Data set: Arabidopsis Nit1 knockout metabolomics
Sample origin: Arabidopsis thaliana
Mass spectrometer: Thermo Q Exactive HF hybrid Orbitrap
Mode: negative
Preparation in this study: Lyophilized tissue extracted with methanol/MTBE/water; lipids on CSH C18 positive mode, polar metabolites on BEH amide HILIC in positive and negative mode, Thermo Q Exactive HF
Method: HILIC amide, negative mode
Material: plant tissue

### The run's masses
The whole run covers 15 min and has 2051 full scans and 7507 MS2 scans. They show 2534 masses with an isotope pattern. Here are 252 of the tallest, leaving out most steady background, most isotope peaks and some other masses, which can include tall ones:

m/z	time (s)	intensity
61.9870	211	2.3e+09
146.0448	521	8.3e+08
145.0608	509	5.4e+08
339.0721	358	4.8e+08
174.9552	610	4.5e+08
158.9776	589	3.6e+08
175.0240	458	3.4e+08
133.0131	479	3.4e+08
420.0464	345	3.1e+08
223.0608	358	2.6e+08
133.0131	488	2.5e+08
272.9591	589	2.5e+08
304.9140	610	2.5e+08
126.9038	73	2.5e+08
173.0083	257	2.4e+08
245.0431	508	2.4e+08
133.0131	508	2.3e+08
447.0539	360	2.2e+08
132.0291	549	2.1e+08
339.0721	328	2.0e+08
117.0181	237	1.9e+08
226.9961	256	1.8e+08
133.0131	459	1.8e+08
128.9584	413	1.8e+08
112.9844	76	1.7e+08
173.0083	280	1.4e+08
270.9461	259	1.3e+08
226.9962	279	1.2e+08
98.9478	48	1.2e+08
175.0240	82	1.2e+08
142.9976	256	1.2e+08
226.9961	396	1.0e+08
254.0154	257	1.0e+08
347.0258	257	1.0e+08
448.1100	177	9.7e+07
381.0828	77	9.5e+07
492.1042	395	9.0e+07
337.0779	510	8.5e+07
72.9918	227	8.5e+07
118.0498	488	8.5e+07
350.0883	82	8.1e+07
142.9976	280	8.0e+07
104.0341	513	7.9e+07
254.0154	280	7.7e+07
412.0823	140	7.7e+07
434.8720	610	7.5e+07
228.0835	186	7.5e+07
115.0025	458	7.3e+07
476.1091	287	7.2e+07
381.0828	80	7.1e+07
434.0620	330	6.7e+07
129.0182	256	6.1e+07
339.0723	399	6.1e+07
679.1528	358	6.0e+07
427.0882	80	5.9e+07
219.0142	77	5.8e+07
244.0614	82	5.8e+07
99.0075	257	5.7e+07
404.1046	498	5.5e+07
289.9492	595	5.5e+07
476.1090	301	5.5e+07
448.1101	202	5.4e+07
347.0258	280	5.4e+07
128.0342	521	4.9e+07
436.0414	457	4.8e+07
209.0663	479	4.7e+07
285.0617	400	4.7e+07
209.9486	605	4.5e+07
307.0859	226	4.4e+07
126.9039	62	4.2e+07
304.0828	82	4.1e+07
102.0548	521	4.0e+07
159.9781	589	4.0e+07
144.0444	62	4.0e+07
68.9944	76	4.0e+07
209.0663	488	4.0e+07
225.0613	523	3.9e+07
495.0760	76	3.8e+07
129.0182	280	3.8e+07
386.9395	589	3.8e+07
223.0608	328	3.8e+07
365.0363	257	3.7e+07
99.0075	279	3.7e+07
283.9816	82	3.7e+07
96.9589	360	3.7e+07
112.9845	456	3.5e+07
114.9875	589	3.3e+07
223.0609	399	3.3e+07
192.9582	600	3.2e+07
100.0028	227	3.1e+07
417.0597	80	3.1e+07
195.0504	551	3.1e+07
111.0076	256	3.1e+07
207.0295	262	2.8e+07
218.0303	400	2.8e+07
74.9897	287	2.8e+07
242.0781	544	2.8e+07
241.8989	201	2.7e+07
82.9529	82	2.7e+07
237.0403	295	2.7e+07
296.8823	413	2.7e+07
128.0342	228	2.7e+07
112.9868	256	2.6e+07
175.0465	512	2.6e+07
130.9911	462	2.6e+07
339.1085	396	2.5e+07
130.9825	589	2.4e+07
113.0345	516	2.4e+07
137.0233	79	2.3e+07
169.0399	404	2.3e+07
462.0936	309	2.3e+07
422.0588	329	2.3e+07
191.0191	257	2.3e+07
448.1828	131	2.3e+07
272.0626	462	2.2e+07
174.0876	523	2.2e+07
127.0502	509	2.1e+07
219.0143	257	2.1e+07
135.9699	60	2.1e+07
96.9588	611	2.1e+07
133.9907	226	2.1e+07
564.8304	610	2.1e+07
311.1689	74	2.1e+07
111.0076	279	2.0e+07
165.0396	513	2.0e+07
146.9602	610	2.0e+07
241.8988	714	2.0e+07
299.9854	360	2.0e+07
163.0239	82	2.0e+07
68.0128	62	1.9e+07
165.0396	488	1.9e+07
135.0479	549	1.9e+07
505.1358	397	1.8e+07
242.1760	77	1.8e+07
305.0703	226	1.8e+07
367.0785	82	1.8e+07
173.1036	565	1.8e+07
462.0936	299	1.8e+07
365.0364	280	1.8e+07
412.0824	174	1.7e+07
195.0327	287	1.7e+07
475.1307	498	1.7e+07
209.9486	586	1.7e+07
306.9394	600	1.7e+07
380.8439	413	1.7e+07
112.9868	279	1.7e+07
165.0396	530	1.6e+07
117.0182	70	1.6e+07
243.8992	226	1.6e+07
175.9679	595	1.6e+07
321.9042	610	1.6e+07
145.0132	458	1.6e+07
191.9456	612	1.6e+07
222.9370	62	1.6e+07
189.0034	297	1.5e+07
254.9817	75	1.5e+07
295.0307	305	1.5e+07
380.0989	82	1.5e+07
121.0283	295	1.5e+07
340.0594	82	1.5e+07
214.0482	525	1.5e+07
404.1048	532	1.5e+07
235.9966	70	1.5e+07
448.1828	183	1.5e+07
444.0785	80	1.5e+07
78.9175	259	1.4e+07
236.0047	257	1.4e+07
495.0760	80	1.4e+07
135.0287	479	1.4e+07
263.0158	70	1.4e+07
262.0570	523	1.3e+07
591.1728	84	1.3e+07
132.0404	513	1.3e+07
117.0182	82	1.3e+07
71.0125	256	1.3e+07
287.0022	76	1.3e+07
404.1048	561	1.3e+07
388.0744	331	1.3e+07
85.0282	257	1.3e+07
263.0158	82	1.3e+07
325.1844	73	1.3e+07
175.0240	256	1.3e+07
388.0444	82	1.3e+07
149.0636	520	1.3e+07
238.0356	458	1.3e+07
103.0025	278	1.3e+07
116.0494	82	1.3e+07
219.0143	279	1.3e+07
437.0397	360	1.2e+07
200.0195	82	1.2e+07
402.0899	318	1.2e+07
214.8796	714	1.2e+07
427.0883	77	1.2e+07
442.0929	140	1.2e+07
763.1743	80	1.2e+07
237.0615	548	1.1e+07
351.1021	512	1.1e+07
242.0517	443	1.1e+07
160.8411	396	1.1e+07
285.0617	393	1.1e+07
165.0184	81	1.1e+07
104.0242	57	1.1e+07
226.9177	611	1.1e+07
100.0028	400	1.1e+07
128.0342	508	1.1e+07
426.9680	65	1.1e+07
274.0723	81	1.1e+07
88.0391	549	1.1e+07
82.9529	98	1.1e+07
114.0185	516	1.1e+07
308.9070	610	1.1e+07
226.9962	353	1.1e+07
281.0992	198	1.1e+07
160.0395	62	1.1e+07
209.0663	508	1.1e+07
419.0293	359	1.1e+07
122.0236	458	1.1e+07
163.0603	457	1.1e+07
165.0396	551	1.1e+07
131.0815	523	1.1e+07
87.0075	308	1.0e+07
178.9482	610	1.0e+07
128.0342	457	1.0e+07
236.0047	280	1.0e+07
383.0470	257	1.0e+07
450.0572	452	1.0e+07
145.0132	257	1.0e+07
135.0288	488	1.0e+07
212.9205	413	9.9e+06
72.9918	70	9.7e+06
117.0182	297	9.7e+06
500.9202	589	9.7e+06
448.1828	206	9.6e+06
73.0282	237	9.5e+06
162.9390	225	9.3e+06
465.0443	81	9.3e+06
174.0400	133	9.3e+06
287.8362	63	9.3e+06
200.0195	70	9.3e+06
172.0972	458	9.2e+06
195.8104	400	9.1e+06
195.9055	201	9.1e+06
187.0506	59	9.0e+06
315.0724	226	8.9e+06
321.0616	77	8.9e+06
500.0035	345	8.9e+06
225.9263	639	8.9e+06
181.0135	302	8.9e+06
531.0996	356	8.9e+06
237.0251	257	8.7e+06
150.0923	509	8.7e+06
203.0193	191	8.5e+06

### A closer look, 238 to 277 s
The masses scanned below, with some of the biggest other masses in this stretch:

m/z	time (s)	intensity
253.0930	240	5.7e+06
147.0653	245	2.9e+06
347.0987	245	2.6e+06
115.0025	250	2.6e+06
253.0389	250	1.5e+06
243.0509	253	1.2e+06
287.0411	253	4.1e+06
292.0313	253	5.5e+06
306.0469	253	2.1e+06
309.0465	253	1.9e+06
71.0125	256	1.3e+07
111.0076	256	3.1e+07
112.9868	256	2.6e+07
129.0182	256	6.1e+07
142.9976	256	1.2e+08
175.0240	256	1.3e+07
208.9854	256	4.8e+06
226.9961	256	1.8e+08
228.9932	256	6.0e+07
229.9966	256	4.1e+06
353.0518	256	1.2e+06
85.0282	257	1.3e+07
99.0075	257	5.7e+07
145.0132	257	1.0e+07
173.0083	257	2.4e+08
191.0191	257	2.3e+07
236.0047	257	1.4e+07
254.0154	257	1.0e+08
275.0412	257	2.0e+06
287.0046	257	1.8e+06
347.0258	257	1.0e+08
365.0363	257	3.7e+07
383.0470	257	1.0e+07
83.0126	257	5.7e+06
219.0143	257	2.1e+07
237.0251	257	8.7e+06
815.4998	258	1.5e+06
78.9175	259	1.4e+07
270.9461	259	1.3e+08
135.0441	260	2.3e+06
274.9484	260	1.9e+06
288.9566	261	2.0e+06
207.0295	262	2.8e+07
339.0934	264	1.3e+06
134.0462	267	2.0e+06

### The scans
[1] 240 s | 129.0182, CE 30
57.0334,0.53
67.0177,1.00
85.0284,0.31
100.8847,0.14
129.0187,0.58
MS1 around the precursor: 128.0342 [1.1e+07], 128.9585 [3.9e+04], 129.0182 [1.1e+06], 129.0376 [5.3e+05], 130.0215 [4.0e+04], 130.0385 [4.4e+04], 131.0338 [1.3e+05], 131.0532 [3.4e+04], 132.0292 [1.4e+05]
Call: The ion is C5H5O4-.
Assigned peaks: 57.0334 C3H5O- loss of C2O3; 67.0177 C4H3O- loss of CH2O3; 85.0284 C4H5O2- loss of CO2; 129.0187 precursor

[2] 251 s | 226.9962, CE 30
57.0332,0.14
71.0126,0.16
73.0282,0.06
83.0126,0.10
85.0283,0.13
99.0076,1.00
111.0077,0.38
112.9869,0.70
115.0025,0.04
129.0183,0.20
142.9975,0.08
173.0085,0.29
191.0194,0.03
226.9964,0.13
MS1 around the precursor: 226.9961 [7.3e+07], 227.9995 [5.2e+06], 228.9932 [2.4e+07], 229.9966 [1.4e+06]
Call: Ion C6H8ClO7-, likely [M-H]- of C6H9ClO7; structure open.
Assigned peaks: 57.0332 C3H5O-; 71.0126 C3H3O2-; 73.0282 C3H5O2-; 83.0126 C4H3O2-; 85.0283 C4H5O2-; 99.0076 C4H3O3-; 111.0077 C5H3O3-; 112.9869 C4HO4-; 129.0183 C5H5O4- loss of CH3ClO3; 142.9975 C5H3O5-; 173.0085 C6H5O6-; 226.9964 precursor
Chance of each structure: O=C1OC(C(O)CO)C2(O)OC12O as [M+Cl]- 0.08; 5-[(1S)-1,2-dihydroxyethyl]-4-hydroperoxyoxolane-2,3-dione, O=C1OC(C(O)CO)C(OO)C1=O as [M+Cl]- 0.07; 5-[(1S)-1,2-dihydroxyethyl]-3,3-dihydroxyoxolane-2,4-dione, O=C1OC(C(O)CO)C(=O)C1(O)O as [M+Cl]- 0.06; O=C(O)C(O)C(O)C(Cl)C(O)C(=O)O as [M-H]- (in silico) 0.04; something else 0.75

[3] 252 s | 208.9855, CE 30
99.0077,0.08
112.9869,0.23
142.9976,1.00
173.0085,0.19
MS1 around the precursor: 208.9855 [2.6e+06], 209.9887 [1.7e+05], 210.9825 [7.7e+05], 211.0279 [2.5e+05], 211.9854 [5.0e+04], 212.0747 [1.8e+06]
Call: Appears at about the same time as scan 2, and the two masses fit one molecule, C6H9ClO7, as [M-H]- there and [M-H-H2O]- here. Without that clue: [M+Cl]- of C6H6O6; best candidate, uncertain: Dehydroascorbic acid, O=C1OC(C(O)CO)C(=O)C1=O.
Assigned peaks: 99.0077 C4H3O3-; 112.9869 C4HO4- loss of C2H5ClO2; 142.9976 C5H3O5- loss of CH3ClO; 173.0085 C6H5O6- loss of HCl
Chance of each structure for C6H6O6 [M+Cl]-: Dehydroascorbic acid, O=C1OC(C(O)CO)C(=O)C1=O 0.53; something else 0.47

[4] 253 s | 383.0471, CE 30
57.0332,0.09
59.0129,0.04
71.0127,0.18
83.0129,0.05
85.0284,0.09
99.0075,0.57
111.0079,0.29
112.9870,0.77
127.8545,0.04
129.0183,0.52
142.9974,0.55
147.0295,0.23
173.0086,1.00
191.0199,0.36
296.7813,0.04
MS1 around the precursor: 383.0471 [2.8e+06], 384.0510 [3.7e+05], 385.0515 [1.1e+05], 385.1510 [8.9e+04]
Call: Best ion formula, uncertain: C12H15O14-.
Assigned peaks: 57.0332 C3H5O-; 59.0129 C2H3O2-; 71.0127 C3H3O2-; 83.0129 C4H3O2-; 85.0284 C4H5O2-; 99.0075 C4H3O3-; 111.0079 C5H3O3-; 112.9870 C4HO4-; 129.0183 C5H5O4-; 142.9974 C5H3O5-; 147.0295 C5H7O5-; 173.0086 C6H5O6-

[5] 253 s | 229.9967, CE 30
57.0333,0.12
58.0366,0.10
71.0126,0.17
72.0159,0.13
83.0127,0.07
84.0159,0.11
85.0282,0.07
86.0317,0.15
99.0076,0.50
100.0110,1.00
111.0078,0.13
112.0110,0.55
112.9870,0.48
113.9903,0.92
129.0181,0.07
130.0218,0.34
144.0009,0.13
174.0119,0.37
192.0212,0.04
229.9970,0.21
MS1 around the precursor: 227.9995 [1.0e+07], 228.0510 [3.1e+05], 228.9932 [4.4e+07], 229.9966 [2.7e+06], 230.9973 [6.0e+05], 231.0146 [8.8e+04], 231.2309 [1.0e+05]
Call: Low-mass fragments fit 111.0078 C5H3O3-, 99.0076 C4H3O3-, 85.0282 C4H5O2-, 83.0127 C4H3O2-, 71.0126 C3H3O2-. Formula: undetermined. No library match.

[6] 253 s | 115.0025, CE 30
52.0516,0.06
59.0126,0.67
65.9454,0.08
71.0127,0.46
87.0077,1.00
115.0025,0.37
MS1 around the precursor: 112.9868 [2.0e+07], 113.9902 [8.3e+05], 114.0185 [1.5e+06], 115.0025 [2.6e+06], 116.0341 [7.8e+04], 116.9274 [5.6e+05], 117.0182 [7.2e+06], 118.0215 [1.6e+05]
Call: Neutral losses: CO to 87.0077, CO2 to 71.0127. Low-mass fragments fit 87.0077 C3H3O3-, 71.0127 C3H3O2-, 59.0126 C2H3O2-. Formula: undetermined. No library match.

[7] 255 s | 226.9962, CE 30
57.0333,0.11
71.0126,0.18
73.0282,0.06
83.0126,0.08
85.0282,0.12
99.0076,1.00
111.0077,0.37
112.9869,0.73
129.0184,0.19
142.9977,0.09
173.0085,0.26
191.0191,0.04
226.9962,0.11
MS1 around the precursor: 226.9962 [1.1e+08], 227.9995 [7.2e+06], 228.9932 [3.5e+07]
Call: Ion C6H8ClO7-, likely [M-H]- of C6H9ClO7; structure open.
Assigned peaks: 57.0333 C3H5O-; 71.0126 C3H3O2-; 73.0282 C3H5O2-; 83.0126 C4H3O2-; 85.0282 C4H5O2-; 99.0076 C4H3O3-; 111.0077 C5H3O3-; 112.9869 C4HO4-; 129.0184 C5H5O4- loss of CH3ClO3; 142.9977 C5H3O5-; 173.0085 C6H5O6-; 191.0191 C6H7O7- loss of HCl; 226.9962 precursor
Chance of each structure: O=C1OC(C(O)CO)C2(O)OC12O as [M+Cl]- 0.08; 5-[(1S)-1,2-dihydroxyethyl]-4-hydroperoxyoxolane-2,3-dione, O=C1OC(C(O)CO)C(OO)C1=O as [M+Cl]- 0.07; 5-[(1S)-1,2-dihydroxyethyl]-3,3-dihydroxyoxolane-2,4-dione, O=C1OC(C(O)CO)C(=O)C1(O)O as [M+Cl]- 0.06; O=C(O)C(O)C(O)C(Cl)C(O)C(=O)O as [M-H]- (in silico) 0.04; something else 0.75

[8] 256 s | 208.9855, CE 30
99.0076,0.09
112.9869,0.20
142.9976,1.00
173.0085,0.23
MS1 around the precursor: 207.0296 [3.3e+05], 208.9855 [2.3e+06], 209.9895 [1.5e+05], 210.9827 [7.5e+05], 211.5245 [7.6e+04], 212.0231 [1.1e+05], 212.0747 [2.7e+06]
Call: Elutes with scan 2, and together they fit one molecule, C6H9ClO7, as [M-H]- there and [M-H-H2O]- here. Going by this scan only: [M+Cl]- of C6H6O6; best candidate, uncertain: Dehydroascorbic acid, O=C1OC(C(O)CO)C(=O)C1=O.
Assigned peaks: 99.0076 C4H3O3-; 112.9869 C4HO4- loss of C2H5ClO2; 142.9976 C5H3O5- loss of CH3ClO; 173.0085 C6H5O6- loss of HCl
Chance of each structure for C6H6O6 [M+Cl]-: Dehydroascorbic acid, O=C1OC(C(O)CO)C(=O)C1=O 0.53; something else 0.47

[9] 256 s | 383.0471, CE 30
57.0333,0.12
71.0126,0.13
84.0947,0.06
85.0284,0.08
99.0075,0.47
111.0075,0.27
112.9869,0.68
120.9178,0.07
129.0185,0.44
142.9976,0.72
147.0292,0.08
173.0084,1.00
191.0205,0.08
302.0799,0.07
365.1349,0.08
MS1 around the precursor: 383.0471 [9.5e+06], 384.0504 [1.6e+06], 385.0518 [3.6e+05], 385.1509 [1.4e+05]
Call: Best ion formula, uncertain: C12H15O14-.
Assigned peaks: 57.0333 C3H5O-; 71.0126 C3H3O2-; 85.0284 C4H5O2-; 99.0075 C4H3O3-; 111.0075 C5H3O3-; 112.9869 C4HO4-; 129.0185 C5H5O4-; 142.9976 C5H3O5-; 147.0292 C5H7O5-; 173.0084 C6H5O6-
Chance of each structure for C6H8O7 [2M-H]-: 5-[(1S)-1,2-dihydroxyethyl]-3,4,5-trihydroxyfuran-2-one, O=C1OC(O)(C(O)CO)C(O)=C1O 0.19; 5-[(1S)-1,2-dihydroxyethyl]-3,3-dihydroxyoxolane-2,4-dione, O=C1OC(C(O)CO)C(=O)C1(O)O 0.15; 1-(hydroxymethyl)ethane-1,1,2-tricarboxylic acid, O=C(O)CC(CO)(C(=O)O)C(=O)O 0.05; something else 0.61

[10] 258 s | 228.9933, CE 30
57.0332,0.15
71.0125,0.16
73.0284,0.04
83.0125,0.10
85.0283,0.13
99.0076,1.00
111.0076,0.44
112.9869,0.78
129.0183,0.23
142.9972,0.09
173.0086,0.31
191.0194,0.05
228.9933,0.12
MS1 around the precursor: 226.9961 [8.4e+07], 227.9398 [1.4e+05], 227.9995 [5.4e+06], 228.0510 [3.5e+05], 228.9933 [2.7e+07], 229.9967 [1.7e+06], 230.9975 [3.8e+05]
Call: Ion C6H8ClO7-, likely [M-H]- of C6H9ClO7; structure open. What was isolated is the M+2 isotope of that ion.

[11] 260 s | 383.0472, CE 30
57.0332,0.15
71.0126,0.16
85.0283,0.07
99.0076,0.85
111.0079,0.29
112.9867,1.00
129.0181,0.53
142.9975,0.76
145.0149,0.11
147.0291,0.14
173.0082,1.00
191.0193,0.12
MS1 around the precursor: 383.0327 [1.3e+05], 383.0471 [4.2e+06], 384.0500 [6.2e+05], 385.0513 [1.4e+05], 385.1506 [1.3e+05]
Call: Best ion formula, uncertain: C12H15O14-.
Assigned peaks: 57.0332 C3H5O-; 71.0126 C3H3O2-; 85.0283 C4H5O2-; 99.0076 C4H3O3-; 111.0079 C5H3O3-; 112.9867 C4HO4-; 129.0181 C5H5O4-; 142.9975 C5H3O5-; 147.0291 C5H7O5-; 173.0082 C6H5O6-; 191.0193 C6H7O7-
Chance of each structure for C6H8O7 [2M-H]-: 5-[(1S)-1,2-dihydroxyethyl]-3,4,5-trihydroxyfuran-2-one, O=C1OC(O)(C(O)CO)C(O)=C1O 0.19; 5-[(1S)-1,2-dihydroxyethyl]-3,3-dihydroxyoxolane-2,4-dione, O=C1OC(C(O)CO)C(=O)C1(O)O 0.15; 1-(hydroxymethyl)ethane-1,1,2-tricarboxylic acid, O=C(O)CC(CO)(C(=O)O)C(=O)O 0.05; something else 0.61

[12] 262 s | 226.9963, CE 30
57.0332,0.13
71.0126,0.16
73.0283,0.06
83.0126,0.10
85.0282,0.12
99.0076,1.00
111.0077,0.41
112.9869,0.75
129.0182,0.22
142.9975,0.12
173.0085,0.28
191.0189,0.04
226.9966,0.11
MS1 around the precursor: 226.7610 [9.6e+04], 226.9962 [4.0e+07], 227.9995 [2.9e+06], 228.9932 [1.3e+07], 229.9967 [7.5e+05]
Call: Ion C6H8ClO7-, likely [M-H]- of C6H9ClO7; structure open.
Assigned peaks: 57.0332 C3H5O-; 71.0126 C3H3O2-; 73.0283 C3H5O2-; 83.0126 C4H3O2-; 85.0282 C4H5O2-; 99.0076 C4H3O3-; 111.0077 C5H3O3-; 112.9869 C4HO4-; 129.0182 C5H5O4- loss of CH3ClO3; 142.9975 C5H3O5-; 173.0085 C6H5O6-; 191.0189 C6H7O7- loss of HCl; 226.9966 precursor
Chance of each structure: O=C1OC(C(O)CO)C2(O)OC12O as [M+Cl]- 0.08; 5-[(1S)-1,2-dihydroxyethyl]-4-hydroperoxyoxolane-2,3-dione, O=C1OC(C(O)CO)C(OO)C1=O as [M+Cl]- 0.07; 5-[(1S)-1,2-dihydroxyethyl]-3,3-dihydroxyoxolane-2,4-dione, O=C1OC(C(O)CO)C(=O)C1(O)O as [M+Cl]- 0.06; O=C(O)C(O)C(O)C(Cl)C(O)C(=O)O as [M-H]- (in silico) 0.04; something else 0.75

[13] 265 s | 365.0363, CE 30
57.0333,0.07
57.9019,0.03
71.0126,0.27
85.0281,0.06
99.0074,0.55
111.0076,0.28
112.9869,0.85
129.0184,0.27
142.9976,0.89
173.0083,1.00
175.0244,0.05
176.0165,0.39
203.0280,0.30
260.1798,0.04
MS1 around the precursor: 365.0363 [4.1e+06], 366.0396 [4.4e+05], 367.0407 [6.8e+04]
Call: Best ion formula, uncertain: C12H13O13-. This ion alone may not settle the call.
Assigned peaks: 57.0333 C3H5O-; 71.0126 C3H3O2-; 85.0281 C4H5O2-; 99.0074 C4H3O3-; 111.0076 C5H3O3-; 112.9869 C4HO4-; 129.0184 C5H5O4-; 142.9976 C5H3O5-; 173.0083 C6H5O6-; 175.0244 C6H7O6-

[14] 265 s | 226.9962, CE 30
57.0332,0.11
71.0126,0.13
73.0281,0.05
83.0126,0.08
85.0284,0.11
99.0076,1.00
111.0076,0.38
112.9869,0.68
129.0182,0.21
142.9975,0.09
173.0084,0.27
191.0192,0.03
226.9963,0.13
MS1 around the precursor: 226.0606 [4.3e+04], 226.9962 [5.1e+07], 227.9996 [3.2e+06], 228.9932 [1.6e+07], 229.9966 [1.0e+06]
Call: Ion C6H8ClO7-, likely [M-H]- of C6H9ClO7; structure open.
Assigned peaks: 57.0332 C3H5O-; 71.0126 C3H3O2-; 73.0281 C3H5O2-; 83.0126 C4H3O2-; 85.0284 C4H5O2-; 99.0076 C4H3O3-; 111.0076 C5H3O3-; 112.9869 C4HO4-; 129.0182 C5H5O4- loss of CH3ClO3; 142.9975 C5H3O5-; 173.0084 C6H5O6-; 226.9963 precursor
Chance of each structure: O=C1OC(C(O)CO)C2(O)OC12O as [M+Cl]- 0.08; 5-[(1S)-1,2-dihydroxyethyl]-4-hydroperoxyoxolane-2,3-dione, O=C1OC(C(O)CO)C(OO)C1=O as [M+Cl]- 0.07; 5-[(1S)-1,2-dihydroxyethyl]-3,3-dihydroxyoxolane-2,4-dione, O=C1OC(C(O)CO)C(=O)C1(O)O as [M+Cl]- 0.06; O=C(O)C(O)C(O)C(Cl)C(O)C(=O)O as [M-H]- (in silico) 0.04; something else 0.75

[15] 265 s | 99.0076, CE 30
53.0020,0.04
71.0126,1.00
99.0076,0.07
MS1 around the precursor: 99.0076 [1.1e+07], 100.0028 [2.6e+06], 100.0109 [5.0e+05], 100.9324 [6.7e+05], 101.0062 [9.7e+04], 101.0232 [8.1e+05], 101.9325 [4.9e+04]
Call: This mass peaks at the same time as that of scan 2, whose fragments include this mass, so it may be a piece broken off in the ion source. From this scan alone: Neutral losses: CO to 71.0126. Low-mass fragments fit 71.0126 C3H3O2-. Formula: undetermined. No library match.

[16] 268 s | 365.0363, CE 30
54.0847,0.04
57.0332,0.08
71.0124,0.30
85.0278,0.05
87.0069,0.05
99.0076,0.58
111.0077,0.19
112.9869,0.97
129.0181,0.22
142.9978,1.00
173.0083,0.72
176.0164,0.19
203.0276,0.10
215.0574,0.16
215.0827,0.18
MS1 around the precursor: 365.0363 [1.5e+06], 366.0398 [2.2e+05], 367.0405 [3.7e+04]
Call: Best ion formula, uncertain: C12H13O13-. This ion alone may not settle the call.
Assigned peaks: 57.0332 C3H5O-; 71.0124 C3H3O2-; 85.0278 C4H5O2-; 87.0069 C3H3O3-; 99.0076 C4H3O3-; 111.0077 C5H3O3-; 112.9869 C4HO4-; 129.0181 C5H5O4-; 142.9978 C5H3O5-; 173.0083 C6H5O6-

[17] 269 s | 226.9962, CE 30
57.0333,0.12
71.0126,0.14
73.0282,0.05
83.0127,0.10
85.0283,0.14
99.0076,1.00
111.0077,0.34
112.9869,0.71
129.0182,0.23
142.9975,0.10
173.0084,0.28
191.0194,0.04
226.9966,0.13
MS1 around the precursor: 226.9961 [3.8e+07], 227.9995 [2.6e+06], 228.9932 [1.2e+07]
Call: Ion C6H8ClO7-, likely [M-H]- of C6H9ClO7; structure open.
Assigned peaks: 57.0333 C3H5O-; 71.0126 C3H3O2-; 73.0282 C3H5O2-; 83.0127 C4H3O2-; 85.0283 C4H5O2-; 99.0076 C4H3O3-; 111.0077 C5H3O3-; 112.9869 C4HO4-; 129.0182 C5H5O4- loss of CH3ClO3; 142.9975 C5H3O5-; 173.0084 C6H5O6-; 226.9966 precursor
Chance of each structure: O=C1OC(C(O)CO)C2(O)OC12O as [M+Cl]- 0.08; 5-[(1S)-1,2-dihydroxyethyl]-4-hydroperoxyoxolane-2,3-dione, O=C1OC(C(O)CO)C(OO)C1=O as [M+Cl]- 0.07; 5-[(1S)-1,2-dihydroxyethyl]-3,3-dihydroxyoxolane-2,4-dione, O=C1OC(C(O)CO)C(=O)C1(O)O as [M+Cl]- 0.06; O=C(O)C(O)C(O)C(Cl)C(O)C(=O)O as [M-H]- (in silico) 0.04; something else 0.75

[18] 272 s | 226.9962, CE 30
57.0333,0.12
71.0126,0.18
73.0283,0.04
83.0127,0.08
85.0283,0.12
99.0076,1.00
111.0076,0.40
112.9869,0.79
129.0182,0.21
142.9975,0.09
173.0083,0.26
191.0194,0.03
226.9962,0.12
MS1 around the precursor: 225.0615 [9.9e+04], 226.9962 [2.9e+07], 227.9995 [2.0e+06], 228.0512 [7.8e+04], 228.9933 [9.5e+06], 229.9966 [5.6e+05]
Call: Ion C6H8ClO7-, likely [M-H]- of C6H9ClO7; structure open.
Assigned peaks: 57.0333 C3H5O-; 71.0126 C3H3O2-; 73.0283 C3H5O2-; 83.0127 C4H3O2-; 85.0283 C4H5O2-; 99.0076 C4H3O3-; 111.0076 C5H3O3-; 112.9869 C4HO4-; 129.0182 C5H5O4- loss of CH3ClO3; 142.9975 C5H3O5-; 173.0083 C6H5O6-; 226.9962 precursor
Chance of each structure: O=C1OC(C(O)CO)C2(O)OC12O as [M+Cl]- 0.08; 5-[(1S)-1,2-dihydroxyethyl]-4-hydroperoxyoxolane-2,3-dione, O=C1OC(C(O)CO)C(OO)C1=O as [M+Cl]- 0.07; 5-[(1S)-1,2-dihydroxyethyl]-3,3-dihydroxyoxolane-2,4-dione, O=C1OC(C(O)CO)C(=O)C1(O)O as [M+Cl]- 0.06; O=C(O)C(O)C(O)C(Cl)C(O)C(=O)O as [M-H]- (in silico) 0.04; something else 0.75

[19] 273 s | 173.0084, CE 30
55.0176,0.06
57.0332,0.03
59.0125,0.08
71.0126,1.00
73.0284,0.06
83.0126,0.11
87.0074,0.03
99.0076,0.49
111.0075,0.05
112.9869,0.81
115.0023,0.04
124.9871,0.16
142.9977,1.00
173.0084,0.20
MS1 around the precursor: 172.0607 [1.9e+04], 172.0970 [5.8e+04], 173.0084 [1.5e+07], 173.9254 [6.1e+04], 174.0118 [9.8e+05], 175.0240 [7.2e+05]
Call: This mass peaks at the same time as that of scan 3, and together they fit one molecule, C6H6O6, as [M+Cl]- there and [M-H]- here. Neutral formula C6H6O6 ([M-H]-); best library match Dehydroascorbic acid, SMILES O=C1OC(C(O)CO)C(=O)C1=O. Belongs to Organoheterocyclic compounds / Lactones.
Assigned peaks: 55.0176 C3H3O-; 57.0332 C3H5O-; 59.0125 C2H3O2- acetate or sugar cross-ring ion; 71.0126 C3H3O2-; 73.0284 C3H5O2- loss of C3O4; 83.0126 C4H3O2- loss of C2H2O4; 87.0074 C3H3O3- loss of C3H2O3; 99.0076 C4H3O3- loss of C2H2O3; 111.0075 C5H3O3- loss of CH2O3; 112.9869 C4HO4- (*C1OC(=O)C(=O)C1=O); 115.0023 C4H3O4- loss of C2H2O2; 142.9977 C5H3O5- loss of CH2O; 173.0084 precursor

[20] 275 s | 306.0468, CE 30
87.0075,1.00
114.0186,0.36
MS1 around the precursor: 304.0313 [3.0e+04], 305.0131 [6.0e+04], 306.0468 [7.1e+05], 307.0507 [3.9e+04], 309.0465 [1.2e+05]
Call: Ranked ion formulas (unconfirmed): C10H12NO10- 0.81. If right, neutral C10H13NO10, [M-H]-. If C10H12NO10-: fragment formulas: 114.0186 C4H4NO3-, 87.0075 C3H3O3-. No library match.

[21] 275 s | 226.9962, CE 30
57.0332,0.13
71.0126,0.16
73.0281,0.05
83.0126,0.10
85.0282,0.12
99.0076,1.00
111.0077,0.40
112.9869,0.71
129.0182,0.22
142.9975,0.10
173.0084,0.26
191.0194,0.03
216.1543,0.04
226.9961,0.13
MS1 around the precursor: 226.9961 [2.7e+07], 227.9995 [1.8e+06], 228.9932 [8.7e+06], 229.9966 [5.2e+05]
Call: Ion C6H8ClO7-, likely [M-H]- of C6H9ClO7; structure open.
Assigned peaks: 57.0332 C3H5O-; 71.0126 C3H3O2-; 73.0281 C3H5O2-; 83.0126 C4H3O2-; 85.0282 C4H5O2-; 99.0076 C4H3O3-; 111.0077 C5H3O3-; 112.9869 C4HO4-; 129.0182 C5H5O4- loss of CH3ClO3; 142.9975 C5H3O5-; 173.0084 C6H5O6-; 226.9961 precursor
Chance of each structure: O=C1OC(C(O)CO)C2(O)OC12O as [M+Cl]- 0.08; 5-[(1S)-1,2-dihydroxyethyl]-4-hydroperoxyoxolane-2,3-dione, O=C1OC(C(O)CO)C(OO)C1=O as [M+Cl]- 0.07; 5-[(1S)-1,2-dihydroxyethyl]-3,3-dihydroxyoxolane-2,4-dione, O=C1OC(C(O)CO)C(=O)C1(O)O as [M+Cl]- 0.06; O=C(O)C(O)C(O)C(Cl)C(O)C(=O)O as [M-H]- (in silico) 0.04; something else 0.75

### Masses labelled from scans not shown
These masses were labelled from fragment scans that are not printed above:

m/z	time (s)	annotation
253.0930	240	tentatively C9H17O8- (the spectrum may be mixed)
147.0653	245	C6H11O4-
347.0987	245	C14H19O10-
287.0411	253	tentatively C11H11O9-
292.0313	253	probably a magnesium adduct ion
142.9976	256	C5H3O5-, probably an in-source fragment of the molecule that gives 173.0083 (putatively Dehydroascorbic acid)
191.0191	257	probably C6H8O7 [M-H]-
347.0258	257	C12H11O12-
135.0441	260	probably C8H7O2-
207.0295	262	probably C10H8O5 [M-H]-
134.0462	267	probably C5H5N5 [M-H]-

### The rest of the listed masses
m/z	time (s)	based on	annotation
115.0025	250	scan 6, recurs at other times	unknown (perhaps background, or a peak's tail)
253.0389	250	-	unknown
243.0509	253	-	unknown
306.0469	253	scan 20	unknown
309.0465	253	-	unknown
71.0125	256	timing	probably an in-source fragment of the molecule that gives 173.0083 (putatively Dehydroascorbic acid)
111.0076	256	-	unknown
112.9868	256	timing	probably an in-source fragment of the molecule that gives 173.0083 (putatively Dehydroascorbic acid)
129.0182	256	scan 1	C5H5O4-
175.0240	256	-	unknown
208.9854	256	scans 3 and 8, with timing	probably [M+Cl]- of the molecule that gives 173.0083 (putatively Dehydroascorbic acid)
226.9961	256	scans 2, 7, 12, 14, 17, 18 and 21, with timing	probably [M+Cl]- of the molecule that gives 191.0191 (C6H8O7)
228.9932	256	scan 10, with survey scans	probably an isotope peak of 226.9961
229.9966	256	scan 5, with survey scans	probably an isotope peak of 226.9961
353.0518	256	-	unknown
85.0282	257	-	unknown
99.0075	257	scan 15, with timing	probably an in-source fragment of the molecule that gives 173.0083 (putatively Dehydroascorbic acid)
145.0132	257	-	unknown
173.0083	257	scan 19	putatively Dehydroascorbic acid, C6H6O6 [M-H]-
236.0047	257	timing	probably [M+NO3]- of the molecule that gives 173.0083 (putatively Dehydroascorbic acid)
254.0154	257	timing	probably [M+NO3]- of the molecule that gives 191.0191 (C6H8O7)
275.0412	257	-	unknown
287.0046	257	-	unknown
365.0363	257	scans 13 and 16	tentatively C12H13O13-
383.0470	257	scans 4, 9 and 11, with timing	probably [2M-H]- of the molecule that gives 191.0191 (C6H8O7)
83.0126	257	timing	probably an in-source fragment of the molecule that gives 173.0083 (putatively Dehydroascorbic acid)
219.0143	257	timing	probably [M+HCOO]- of the molecule that gives 173.0083 (putatively Dehydroascorbic acid)
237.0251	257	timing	probably [M+HCOO]- of the molecule that gives 191.0191 (C6H8O7)
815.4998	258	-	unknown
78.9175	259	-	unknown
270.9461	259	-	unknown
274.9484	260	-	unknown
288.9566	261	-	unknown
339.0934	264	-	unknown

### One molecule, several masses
- At 257 s, 9 masses probably come from one molecule, putatively Dehydroascorbic acid (C6H6O6): 173.0083 [M-H]-, 219.0143 [M+HCOO]-, 208.9854 [M+Cl]-, 236.0047 [M+NO3]-, 71.0125 fragment, 83.0126 fragment, 99.0075 fragment, 112.9868 fragment and 142.9976 fragment.
- At 257 s, 5 masses probably come from one molecule, C6H8O7: 191.0191 [M-H]-, 237.0251 [M+HCOO]-, 226.9961 [M+Cl]-, 254.0154 [M+NO3]- and 383.0470 [2M-H]-.